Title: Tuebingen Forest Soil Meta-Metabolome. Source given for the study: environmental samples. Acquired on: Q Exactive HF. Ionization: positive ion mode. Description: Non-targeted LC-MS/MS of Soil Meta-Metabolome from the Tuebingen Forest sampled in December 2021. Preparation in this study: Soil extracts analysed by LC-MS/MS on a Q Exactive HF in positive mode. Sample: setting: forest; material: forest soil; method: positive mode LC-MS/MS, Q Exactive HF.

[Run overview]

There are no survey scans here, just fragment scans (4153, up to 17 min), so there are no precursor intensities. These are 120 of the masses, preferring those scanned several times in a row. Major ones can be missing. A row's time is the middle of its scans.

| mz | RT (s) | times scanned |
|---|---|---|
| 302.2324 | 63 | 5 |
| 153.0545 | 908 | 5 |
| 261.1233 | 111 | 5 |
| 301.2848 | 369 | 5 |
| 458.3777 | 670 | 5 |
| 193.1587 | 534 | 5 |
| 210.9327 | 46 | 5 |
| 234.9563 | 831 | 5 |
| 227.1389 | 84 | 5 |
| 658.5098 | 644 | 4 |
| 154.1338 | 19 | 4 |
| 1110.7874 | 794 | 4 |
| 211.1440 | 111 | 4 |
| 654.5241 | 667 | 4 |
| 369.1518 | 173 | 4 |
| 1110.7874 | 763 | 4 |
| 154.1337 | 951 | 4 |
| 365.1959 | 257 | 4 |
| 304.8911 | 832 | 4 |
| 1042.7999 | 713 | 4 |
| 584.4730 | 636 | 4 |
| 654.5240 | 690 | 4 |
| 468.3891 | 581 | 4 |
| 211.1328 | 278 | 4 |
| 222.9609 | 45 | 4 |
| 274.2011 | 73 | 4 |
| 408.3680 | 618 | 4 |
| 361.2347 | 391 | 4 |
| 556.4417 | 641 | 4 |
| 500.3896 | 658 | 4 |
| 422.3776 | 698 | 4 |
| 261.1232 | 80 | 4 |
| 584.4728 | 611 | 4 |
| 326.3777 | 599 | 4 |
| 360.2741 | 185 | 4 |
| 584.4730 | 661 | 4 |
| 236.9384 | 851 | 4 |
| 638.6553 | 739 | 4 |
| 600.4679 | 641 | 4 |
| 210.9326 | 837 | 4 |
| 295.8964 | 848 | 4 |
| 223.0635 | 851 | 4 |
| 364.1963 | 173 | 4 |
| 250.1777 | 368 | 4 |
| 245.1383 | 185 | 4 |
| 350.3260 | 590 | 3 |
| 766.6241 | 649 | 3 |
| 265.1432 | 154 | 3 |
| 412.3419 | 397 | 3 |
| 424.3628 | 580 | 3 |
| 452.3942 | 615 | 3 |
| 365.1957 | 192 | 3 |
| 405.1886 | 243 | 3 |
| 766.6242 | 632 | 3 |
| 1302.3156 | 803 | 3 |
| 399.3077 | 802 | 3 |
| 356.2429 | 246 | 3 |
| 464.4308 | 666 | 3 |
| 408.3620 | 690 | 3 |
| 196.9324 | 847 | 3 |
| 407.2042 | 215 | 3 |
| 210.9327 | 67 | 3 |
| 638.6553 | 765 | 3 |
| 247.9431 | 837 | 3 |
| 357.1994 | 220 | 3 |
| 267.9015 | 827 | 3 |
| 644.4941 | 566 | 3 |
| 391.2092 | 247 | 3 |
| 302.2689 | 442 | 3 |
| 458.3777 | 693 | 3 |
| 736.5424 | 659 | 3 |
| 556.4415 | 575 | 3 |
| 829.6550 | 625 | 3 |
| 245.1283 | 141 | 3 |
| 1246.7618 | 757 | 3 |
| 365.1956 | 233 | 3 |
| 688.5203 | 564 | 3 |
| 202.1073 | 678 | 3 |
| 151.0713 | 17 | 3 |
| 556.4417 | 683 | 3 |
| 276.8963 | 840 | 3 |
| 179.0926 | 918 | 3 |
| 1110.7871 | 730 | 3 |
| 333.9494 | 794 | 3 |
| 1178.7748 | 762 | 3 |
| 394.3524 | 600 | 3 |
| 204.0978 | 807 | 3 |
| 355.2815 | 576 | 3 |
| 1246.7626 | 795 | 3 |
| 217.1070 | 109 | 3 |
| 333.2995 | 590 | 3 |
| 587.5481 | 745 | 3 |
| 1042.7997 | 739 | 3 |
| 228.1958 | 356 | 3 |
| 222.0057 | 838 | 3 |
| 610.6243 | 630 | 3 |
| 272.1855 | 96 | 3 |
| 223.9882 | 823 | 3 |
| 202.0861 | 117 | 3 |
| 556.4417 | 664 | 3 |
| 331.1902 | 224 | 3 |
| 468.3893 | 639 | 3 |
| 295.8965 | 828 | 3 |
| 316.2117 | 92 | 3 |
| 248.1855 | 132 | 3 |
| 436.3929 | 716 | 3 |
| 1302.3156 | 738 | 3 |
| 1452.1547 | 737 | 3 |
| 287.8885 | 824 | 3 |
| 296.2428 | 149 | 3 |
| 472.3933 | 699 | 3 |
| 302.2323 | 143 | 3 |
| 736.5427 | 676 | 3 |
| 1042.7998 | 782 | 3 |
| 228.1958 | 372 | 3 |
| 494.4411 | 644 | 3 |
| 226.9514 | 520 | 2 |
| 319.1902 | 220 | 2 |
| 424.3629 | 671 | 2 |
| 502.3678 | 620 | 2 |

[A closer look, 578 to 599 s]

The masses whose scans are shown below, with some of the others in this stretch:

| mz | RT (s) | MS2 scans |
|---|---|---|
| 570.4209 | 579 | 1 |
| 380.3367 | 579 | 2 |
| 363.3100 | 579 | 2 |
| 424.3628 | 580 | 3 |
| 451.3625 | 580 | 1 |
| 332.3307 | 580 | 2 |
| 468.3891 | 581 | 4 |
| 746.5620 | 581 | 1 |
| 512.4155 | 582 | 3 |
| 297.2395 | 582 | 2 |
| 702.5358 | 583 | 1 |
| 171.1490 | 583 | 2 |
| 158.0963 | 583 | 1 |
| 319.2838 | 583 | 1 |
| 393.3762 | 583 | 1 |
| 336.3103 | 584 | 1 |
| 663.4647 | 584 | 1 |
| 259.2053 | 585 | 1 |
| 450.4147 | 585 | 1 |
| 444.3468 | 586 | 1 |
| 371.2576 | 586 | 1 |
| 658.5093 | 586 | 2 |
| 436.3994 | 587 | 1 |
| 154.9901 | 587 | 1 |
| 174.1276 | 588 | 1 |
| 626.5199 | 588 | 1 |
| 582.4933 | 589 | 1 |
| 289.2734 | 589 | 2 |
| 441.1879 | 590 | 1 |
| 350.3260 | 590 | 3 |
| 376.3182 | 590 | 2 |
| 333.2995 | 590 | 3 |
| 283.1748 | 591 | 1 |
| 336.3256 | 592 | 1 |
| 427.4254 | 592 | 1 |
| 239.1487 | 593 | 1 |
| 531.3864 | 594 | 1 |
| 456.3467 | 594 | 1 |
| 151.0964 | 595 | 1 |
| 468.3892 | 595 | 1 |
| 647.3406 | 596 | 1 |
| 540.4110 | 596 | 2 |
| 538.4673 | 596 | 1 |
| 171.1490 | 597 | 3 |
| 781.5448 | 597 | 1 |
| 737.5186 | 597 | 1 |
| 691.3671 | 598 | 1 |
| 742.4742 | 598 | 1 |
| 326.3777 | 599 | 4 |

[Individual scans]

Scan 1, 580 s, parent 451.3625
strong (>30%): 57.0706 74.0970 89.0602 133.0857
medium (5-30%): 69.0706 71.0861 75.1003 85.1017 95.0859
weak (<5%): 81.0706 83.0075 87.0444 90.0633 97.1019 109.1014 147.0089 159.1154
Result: [M+H]+ of C24H50O7; a weak lead is Hexaethylene glycol monododecyl ether, CCCCCCCCCCCCOCCOCCOCCOCCOCCOCCO or something close to it. Likely class: Organooxygen compounds.
Peak assignments:
57.0706: C4H9+
69.0706: C5H9+
71.0861: C5H11+
81.0706: C6H9+
85.1017: C6H13+
87.0444: C4H7O2+
95.0859: C7H11+
97.1019: C7H13+

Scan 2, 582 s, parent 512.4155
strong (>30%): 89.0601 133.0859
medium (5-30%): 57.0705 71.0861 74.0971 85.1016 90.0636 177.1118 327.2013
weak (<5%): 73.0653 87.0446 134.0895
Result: [M+NH4]+ of C26H54O8; a weak lead is Dodecylheptaglycol, CCCCCCCCCCCCOCCOCCOCCOCCOCCOCCOCCO or something close to it. Likely class: Organooxygen compounds.
Peak assignments:
57.0705: C4H9+
71.0861: C5H11+
85.1016: C6H13+
89.0601: C4H9O2+
133.0859: C6H13O3+
177.1118: C8H17O4+
327.2013: C14H31O8+

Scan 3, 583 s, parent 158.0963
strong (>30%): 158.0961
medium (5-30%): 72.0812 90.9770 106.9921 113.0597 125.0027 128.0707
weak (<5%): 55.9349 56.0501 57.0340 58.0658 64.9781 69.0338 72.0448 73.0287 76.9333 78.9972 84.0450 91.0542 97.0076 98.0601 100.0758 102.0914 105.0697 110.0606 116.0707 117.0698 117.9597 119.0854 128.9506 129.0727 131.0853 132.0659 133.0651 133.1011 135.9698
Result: Precursor loses HCN to 131.0853. Low-mass fragments fit 117.0698 C9H9+, 105.0697 C8H9+, 91.0542 C7H7+.

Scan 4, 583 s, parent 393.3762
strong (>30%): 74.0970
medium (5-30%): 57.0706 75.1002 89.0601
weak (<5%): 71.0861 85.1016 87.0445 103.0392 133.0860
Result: Tentative composition C22H50NO4+. Likely class: Organooxygen compounds. The selected precursor is its M+1 isotope peak.

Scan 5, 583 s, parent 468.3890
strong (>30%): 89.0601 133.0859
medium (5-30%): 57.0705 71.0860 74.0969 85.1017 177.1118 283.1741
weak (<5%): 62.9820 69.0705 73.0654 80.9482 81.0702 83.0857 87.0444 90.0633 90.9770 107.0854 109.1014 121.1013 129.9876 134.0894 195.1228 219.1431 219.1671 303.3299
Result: Appears at about the same time as scan 1, and together they fit one molecule, C24H50O7, as [M+H]+ there and [M+NH4]+ here. That would make the ion C24H54NO7+.
Peak assignments:
57.0705: C4H9+
69.0705: C5H9+
71.0860: C5H11+
85.1017: C6H13+

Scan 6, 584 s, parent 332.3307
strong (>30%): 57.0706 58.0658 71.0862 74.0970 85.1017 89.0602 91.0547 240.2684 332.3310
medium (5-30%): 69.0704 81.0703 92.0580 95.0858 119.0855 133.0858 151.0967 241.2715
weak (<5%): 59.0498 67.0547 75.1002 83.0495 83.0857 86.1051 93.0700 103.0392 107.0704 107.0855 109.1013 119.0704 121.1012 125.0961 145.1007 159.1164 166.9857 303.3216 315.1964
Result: [M]+ of C23H42N; probably Benzyl-dimethyl-tetradecylammonium, CCCCCCCCCCCCCC[N+](C)(C)Cc1ccccc1 or a near isomer. Likely class: Benzene and substituted derivatives.
Peak assignments:
57.0706: C4H9+
58.0658: C3H8N+
69.0704: C5H9+
71.0862: C5H11+
74.0970: C4H12N+
81.0703: C6H9+
85.1017: C6H13+
91.0547: C7H7+
95.0858: C7H11+
107.0855: C8H11+
109.1013: C8H13+
119.0855: C9H11+
240.2684: C16H34N+
332.3310: C23H42N+ precursor

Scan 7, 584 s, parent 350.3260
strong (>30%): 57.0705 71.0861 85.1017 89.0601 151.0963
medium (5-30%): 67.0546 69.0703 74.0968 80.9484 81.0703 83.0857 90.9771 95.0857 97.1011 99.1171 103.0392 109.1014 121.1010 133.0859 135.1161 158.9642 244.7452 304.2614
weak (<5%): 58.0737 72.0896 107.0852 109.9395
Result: [M+NH4]+ of C19H40O4; a weak lead is 2-[2-(2-tridecoxyethoxy)ethoxy]ethanol, CCCCCCCCCCCCCOCCOCCOCCO or something close to it. Likely class: Organooxygen compounds.
Peak assignments:
57.0705: C4H9+
67.0546: C5H7+
69.0703: C5H9+
71.0861: C5H11+
81.0703: C6H9+
83.0857: C6H11+
85.1017: C6H13+
95.0857: C7H11+
97.1011: C7H13+
99.1171: C7H15+
103.0392: C4H7O3+
107.0852: C8H11+
109.1014: C8H13+
121.1010: C9H13+
151.0963: C6H15O4+

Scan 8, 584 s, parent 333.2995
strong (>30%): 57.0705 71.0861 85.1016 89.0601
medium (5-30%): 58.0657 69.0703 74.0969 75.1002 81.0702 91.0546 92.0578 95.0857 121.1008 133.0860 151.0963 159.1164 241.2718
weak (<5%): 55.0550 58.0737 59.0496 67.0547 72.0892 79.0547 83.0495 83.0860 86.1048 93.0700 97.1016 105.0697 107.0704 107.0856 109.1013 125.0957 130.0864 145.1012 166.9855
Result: Appears at about the same time as scan 7, and the two masses fit one molecule, C19H40O4, as [M+NH4]+ there and [M+H]+ here. [M+H]+ of C19H40O4; a weak lead is 2-[2-(2-tridecoxyethoxy)ethoxy]ethanol, CCCCCCCCCCCCCOCCOCCOCCO or something close to it. Likely class: Organooxygen compounds.
Peak assignments:
57.0705: C4H9+
69.0703: C5H9+
71.0861: C5H11+
81.0702: C6H9+
83.0495: C5H7O+
85.1016: C6H13+
91.0546: C7H7+
95.0857: C7H11+
107.0704: C4H11O3+
107.0856: C8H11+
121.1008: C9H13+
151.0963: C6H15O4+

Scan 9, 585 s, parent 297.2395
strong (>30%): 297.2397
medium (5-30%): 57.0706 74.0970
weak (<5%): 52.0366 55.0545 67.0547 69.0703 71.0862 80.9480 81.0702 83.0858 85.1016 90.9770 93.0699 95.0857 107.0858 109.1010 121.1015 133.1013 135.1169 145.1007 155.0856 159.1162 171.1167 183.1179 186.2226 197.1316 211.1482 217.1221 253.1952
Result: The ion is C16H34NaO3+. Likely class: Organooxygen compounds. Another ion of the same compound would help confirm this.
Peak assignments:
55.0545: C4H7+
57.0706: C4H9+
67.0547: C5H7+
69.0703: C5H9+
71.0862: C5H11+
81.0702: C6H9+
83.0858: C6H11+
85.1016: C6H13+
93.0699: C7H9+
95.0857: C7H11+
107.0858: C8H11+
109.1010: C8H13+
121.1015: C9H13+
135.1169: C10H15+
297.2397: C16H34NaO3+ precursor

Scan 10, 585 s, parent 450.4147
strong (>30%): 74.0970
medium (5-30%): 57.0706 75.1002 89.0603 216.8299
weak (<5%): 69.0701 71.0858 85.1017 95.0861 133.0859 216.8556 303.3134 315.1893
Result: Tentative composition C25H56NO5+. This scan alone may not settle the call.
Peak assignments:
57.0706: C4H9+

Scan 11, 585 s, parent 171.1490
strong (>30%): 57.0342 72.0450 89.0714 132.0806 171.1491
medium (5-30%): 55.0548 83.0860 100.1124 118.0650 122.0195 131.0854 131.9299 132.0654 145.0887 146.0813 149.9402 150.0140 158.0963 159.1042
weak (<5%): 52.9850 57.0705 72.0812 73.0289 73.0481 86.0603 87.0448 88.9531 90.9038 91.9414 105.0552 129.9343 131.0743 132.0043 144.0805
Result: Likely formula C9H18N2O ([M+H]+, ion C9H19N2O+).
Peak assignments:
55.0548: C4H7+
57.0342: C3H5O+
72.0450: C3H6NO+
83.0860: C6H11+
89.0714: C3H9N2O+
100.1124: C6H14N+
171.1491: C9H19N2O+ precursor

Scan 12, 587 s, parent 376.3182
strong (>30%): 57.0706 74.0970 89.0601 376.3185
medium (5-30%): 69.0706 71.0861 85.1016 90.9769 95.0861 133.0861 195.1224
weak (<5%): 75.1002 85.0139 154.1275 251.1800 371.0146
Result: Likely formula C22H43NO2 ([M+Na]+, ion C22H43NNaO2+). Another ion of the same compound would help confirm this.
Peak assignments:
57.0706: C4H9+
69.0706: C5H9+
71.0861: C5H11+
74.0970: C4H12N+
85.1016: C6H13+
95.0861: C7H11+
376.3185: C22H43NNaO2+ precursor

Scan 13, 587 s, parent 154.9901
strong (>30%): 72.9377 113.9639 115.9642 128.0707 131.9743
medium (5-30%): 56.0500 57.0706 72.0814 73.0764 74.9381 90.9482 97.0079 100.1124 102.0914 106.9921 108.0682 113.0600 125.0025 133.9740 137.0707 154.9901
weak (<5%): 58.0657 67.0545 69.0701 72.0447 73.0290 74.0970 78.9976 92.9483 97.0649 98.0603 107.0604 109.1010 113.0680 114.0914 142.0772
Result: Probably not a sample metabolite as such: iron adduct ion, FeC4H7N2O+. This scan alone may not settle the call.

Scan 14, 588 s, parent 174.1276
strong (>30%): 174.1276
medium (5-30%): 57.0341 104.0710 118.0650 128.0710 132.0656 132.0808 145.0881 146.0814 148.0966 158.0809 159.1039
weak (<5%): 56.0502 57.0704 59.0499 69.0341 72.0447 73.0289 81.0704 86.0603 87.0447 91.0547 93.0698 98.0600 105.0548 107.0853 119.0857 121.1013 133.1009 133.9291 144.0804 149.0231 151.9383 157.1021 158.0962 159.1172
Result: Tentative composition C12H16N+.

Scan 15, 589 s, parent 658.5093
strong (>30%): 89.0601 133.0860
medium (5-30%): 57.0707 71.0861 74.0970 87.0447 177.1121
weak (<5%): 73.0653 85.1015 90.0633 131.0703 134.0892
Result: Likely formula C33H68O11 ([M+NH4]+, ion C33H72NO11+). Likely class: Organooxygen compounds.
Peak assignments:
57.0707: C4H9+
71.0861: C5H11+
87.0447: C4H7O2+
89.0601: C4H9O2+
133.0860: C6H13O3+
177.1121: C8H17O4+
Ranked candidates for C33H68O11 [M+NH4]+:
23% C13-Alcohol-10-ethoxylate, CCCCCCCCCCCCCOCCOCCOCCOCCOCCOCCOCCOCCOCCOCCO
20% CCCCCCCCCCCC(C)OCCOCCOCCOCCOCCOCCOCCOCCOCCOCCO
5% CC(C)CCCCCCCCCCOCCOCCOCCOCCOCCOCCOCCOCCOCCOCCO
52% not listed

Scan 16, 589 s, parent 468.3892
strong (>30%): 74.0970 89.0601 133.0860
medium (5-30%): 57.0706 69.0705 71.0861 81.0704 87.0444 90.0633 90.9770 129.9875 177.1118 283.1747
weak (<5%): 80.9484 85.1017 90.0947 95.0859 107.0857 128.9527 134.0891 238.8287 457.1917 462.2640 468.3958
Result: Comes out with scan 1, and together they fit one molecule, C24H50O7, as [M+H]+ there and [M+NH4]+ here. That would make the ion C24H54NO7+.
Peak assignments:
57.0706: C4H9+
69.0705: C5H9+
71.0861: C5H11+
81.0704: C6H9+
85.1017: C6H13+
87.0444: C4H7O2+
107.0857: C8H11+
468.3958: C24H54NO7+ precursor

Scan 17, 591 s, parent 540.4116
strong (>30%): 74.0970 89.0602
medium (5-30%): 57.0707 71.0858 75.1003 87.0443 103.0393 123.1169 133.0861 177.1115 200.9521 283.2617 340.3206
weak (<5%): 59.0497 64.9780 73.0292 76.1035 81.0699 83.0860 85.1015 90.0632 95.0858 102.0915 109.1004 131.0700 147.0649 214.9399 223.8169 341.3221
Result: Tentative composition C27H58NO9+.
Peak assignments:
57.0707: C4H9+
71.0858: C5H11+
85.1015: C6H13+
87.0443: C4H7O2+
89.0602: C4H9O2+
103.0393: C4H7O3+
123.1169: C9H15+
133.0861: C6H13O3+

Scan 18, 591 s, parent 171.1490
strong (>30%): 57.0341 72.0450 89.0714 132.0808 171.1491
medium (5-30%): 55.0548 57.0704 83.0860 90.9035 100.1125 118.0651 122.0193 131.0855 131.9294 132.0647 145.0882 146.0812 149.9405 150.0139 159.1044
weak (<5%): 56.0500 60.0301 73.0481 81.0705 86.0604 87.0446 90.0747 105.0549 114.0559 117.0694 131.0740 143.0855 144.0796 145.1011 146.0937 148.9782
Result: Likely formula C9H18N2O ([M+H]+, ion C9H19N2O+).
Peak assignments:
55.0548: C4H7+
57.0341: C3H5O+
57.0704: C4H9+
72.0450: C3H6NO+
83.0860: C6H11+
89.0714: C3H9N2O+
100.1125: C6H14N+
171.1491: C9H19N2O+ precursor

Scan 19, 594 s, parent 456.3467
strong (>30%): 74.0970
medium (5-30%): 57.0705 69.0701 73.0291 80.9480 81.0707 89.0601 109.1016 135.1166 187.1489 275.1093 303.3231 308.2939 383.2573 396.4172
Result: Tentative composition C29H46NO3+.
Peak assignments:
57.0705: C4H9+
69.0701: C5H9+
73.0291: C3H5O2+
74.0970: C4H12N+
81.0707: C6H9+
109.1016: C8H13+
135.1166: C10H15+
187.1489: C14H19+
Ranked candidates for C29H45NO3 [M+H]+:
35% CCCCCc1cc(OC(=O)CCCN(CC)CC)c2c(c1)OC(C)(C)C1CCC(C)=CC21
65% not listed

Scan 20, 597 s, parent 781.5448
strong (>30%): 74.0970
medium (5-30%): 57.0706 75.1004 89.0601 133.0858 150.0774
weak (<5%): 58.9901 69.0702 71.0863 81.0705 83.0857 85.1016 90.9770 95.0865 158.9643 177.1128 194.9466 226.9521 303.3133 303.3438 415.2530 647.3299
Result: Low-mass fragments fit 150.0774 C6H8N5+, 89.0601 C4H9O2+, 74.0970 C4H12N+.

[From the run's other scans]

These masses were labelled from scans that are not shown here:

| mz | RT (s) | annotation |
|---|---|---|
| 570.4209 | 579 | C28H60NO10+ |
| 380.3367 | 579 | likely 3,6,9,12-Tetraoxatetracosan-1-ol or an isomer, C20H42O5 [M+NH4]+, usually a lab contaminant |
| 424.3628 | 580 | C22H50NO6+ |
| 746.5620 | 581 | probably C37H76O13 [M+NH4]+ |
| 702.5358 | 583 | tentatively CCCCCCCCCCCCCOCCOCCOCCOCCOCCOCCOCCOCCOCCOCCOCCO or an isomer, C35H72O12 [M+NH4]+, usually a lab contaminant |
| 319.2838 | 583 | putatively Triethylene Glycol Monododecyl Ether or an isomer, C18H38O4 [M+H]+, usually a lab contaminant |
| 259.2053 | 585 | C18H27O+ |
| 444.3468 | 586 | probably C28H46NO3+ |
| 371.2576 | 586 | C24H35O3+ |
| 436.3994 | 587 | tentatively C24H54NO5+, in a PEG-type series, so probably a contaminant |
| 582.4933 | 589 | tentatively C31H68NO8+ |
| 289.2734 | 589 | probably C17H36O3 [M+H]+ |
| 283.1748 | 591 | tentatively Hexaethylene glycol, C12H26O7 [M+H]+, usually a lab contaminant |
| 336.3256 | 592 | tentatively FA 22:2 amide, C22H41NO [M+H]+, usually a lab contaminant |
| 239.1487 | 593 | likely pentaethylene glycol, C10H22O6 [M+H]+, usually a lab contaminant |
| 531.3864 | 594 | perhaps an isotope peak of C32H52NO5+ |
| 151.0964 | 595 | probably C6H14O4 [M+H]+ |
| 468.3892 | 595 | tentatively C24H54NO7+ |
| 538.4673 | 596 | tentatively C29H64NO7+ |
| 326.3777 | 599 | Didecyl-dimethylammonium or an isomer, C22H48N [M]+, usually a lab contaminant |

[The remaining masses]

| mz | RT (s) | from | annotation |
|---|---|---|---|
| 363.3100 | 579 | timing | probably [M+H]+ of the molecule that gives 380.3367 (likely 3,6,9,12-Tetraoxatetracosan-1-ol or an isomer), usually a lab contaminant |
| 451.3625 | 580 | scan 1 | tentatively Hexaethylene glycol monododecyl ether or an isomer, C24H50O7 [M+H]+, usually a lab contaminant |
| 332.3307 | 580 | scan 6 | likely Benzyl-dimethyl-tetradecylammonium or an isomer, C23H42N [M]+, usually a lab contaminant |
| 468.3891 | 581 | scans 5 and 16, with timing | probably [M+NH4]+ of the molecule that gives 451.3625 (tentatively Hexaethylene glycol monododecyl ether or an isomer), usually a lab contaminant |
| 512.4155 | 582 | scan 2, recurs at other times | tentatively Dodecylheptaglycol or an isomer, C26H54O8 [M+NH4]+, usually a lab contaminant (perhaps background, or a peak's tail) |
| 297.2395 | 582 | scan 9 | probably C16H34NaO3+ |
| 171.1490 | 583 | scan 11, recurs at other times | probably C9H18N2O [M+H]+ (perhaps background, or a peak's tail) |
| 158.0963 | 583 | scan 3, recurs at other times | unknown (perhaps background, or a peak's tail) |
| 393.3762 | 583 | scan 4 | perhaps an isotope peak of C22H50NO4+ |
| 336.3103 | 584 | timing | probably [M+NH4]+ of the molecule that gives 319.2838 (putatively Triethylene Glycol Monododecyl Ether or an isomer), usually a lab contaminant |
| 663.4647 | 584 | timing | probably [M+Na]+ of the molecule that gives 658.5093 (C33H68O11) |
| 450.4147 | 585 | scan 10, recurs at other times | tentatively C25H56NO5+ (perhaps background, or a peak's tail) |
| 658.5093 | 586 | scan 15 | probably C33H68O11 [M+NH4]+ |
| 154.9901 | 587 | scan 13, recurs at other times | probably an iron adduct ion (perhaps background, or a peak's tail) |
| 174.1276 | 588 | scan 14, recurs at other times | tentatively C12H16N+ (perhaps background, or a peak's tail) |
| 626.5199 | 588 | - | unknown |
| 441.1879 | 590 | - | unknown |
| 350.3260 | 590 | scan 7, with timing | probably [M+NH4]+ of the molecule that gives 333.2995 (tentatively 2-[2-(2-tridecoxyethoxy)ethoxy]ethanol or an isomer), usually a lab contaminant |
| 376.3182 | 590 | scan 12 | probably C22H43NO2 [M+Na]+ |
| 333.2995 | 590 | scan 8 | tentatively 2-[2-(2-tridecoxyethoxy)ethoxy]ethanol or an isomer, C19H40O4 [M+H]+, usually a lab contaminant |
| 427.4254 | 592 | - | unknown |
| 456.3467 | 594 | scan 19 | tentatively C29H46NO3+ |
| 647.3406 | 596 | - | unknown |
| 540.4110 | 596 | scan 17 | tentatively C27H58NO9+, in a PEG-type series, so probably a contaminant |
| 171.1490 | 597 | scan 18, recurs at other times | probably C9H18N2O [M+H]+ (perhaps background, or a peak's tail) |
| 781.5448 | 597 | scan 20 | unknown |
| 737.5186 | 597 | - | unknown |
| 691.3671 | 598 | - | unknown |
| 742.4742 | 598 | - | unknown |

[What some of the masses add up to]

- At 579 s, 2 masses probably come from one molecule, likely 3,6,9,12-Tetraoxatetracosan-1-ol or an isomer (C20H42O5), usually a lab contaminant: 380.3367 [M+NH4]+ and 363.3100 [M+H]+.
- At 580 s, 2 masses probably come from one molecule, tentatively Hexaethylene glycol monododecyl ether or an isomer (C24H50O7), usually a lab contaminant: 451.3625 [M+H]+ and 468.3891 [M+NH4]+.
- At 583 s, 2 masses probably come from one molecule, putatively Triethylene Glycol Monododecyl Ether or an isomer (C18H38O4), usually a lab contaminant: 319.2838 [M+H]+ and 336.3103 [M+NH4]+.
- At 586 s, 2 masses probably come from one molecule, C33H68O11: 658.5093 [M+NH4]+ and 663.4647 [M+Na]+.
- At 590 s, 2 masses probably come from one molecule, tentatively 2-[2-(2-tridecoxyethoxy)ethoxy]ethanol or an isomer (C19H40O4), usually a lab contaminant: 333.2995 [M+H]+ and 350.3260 [M+NH4]+.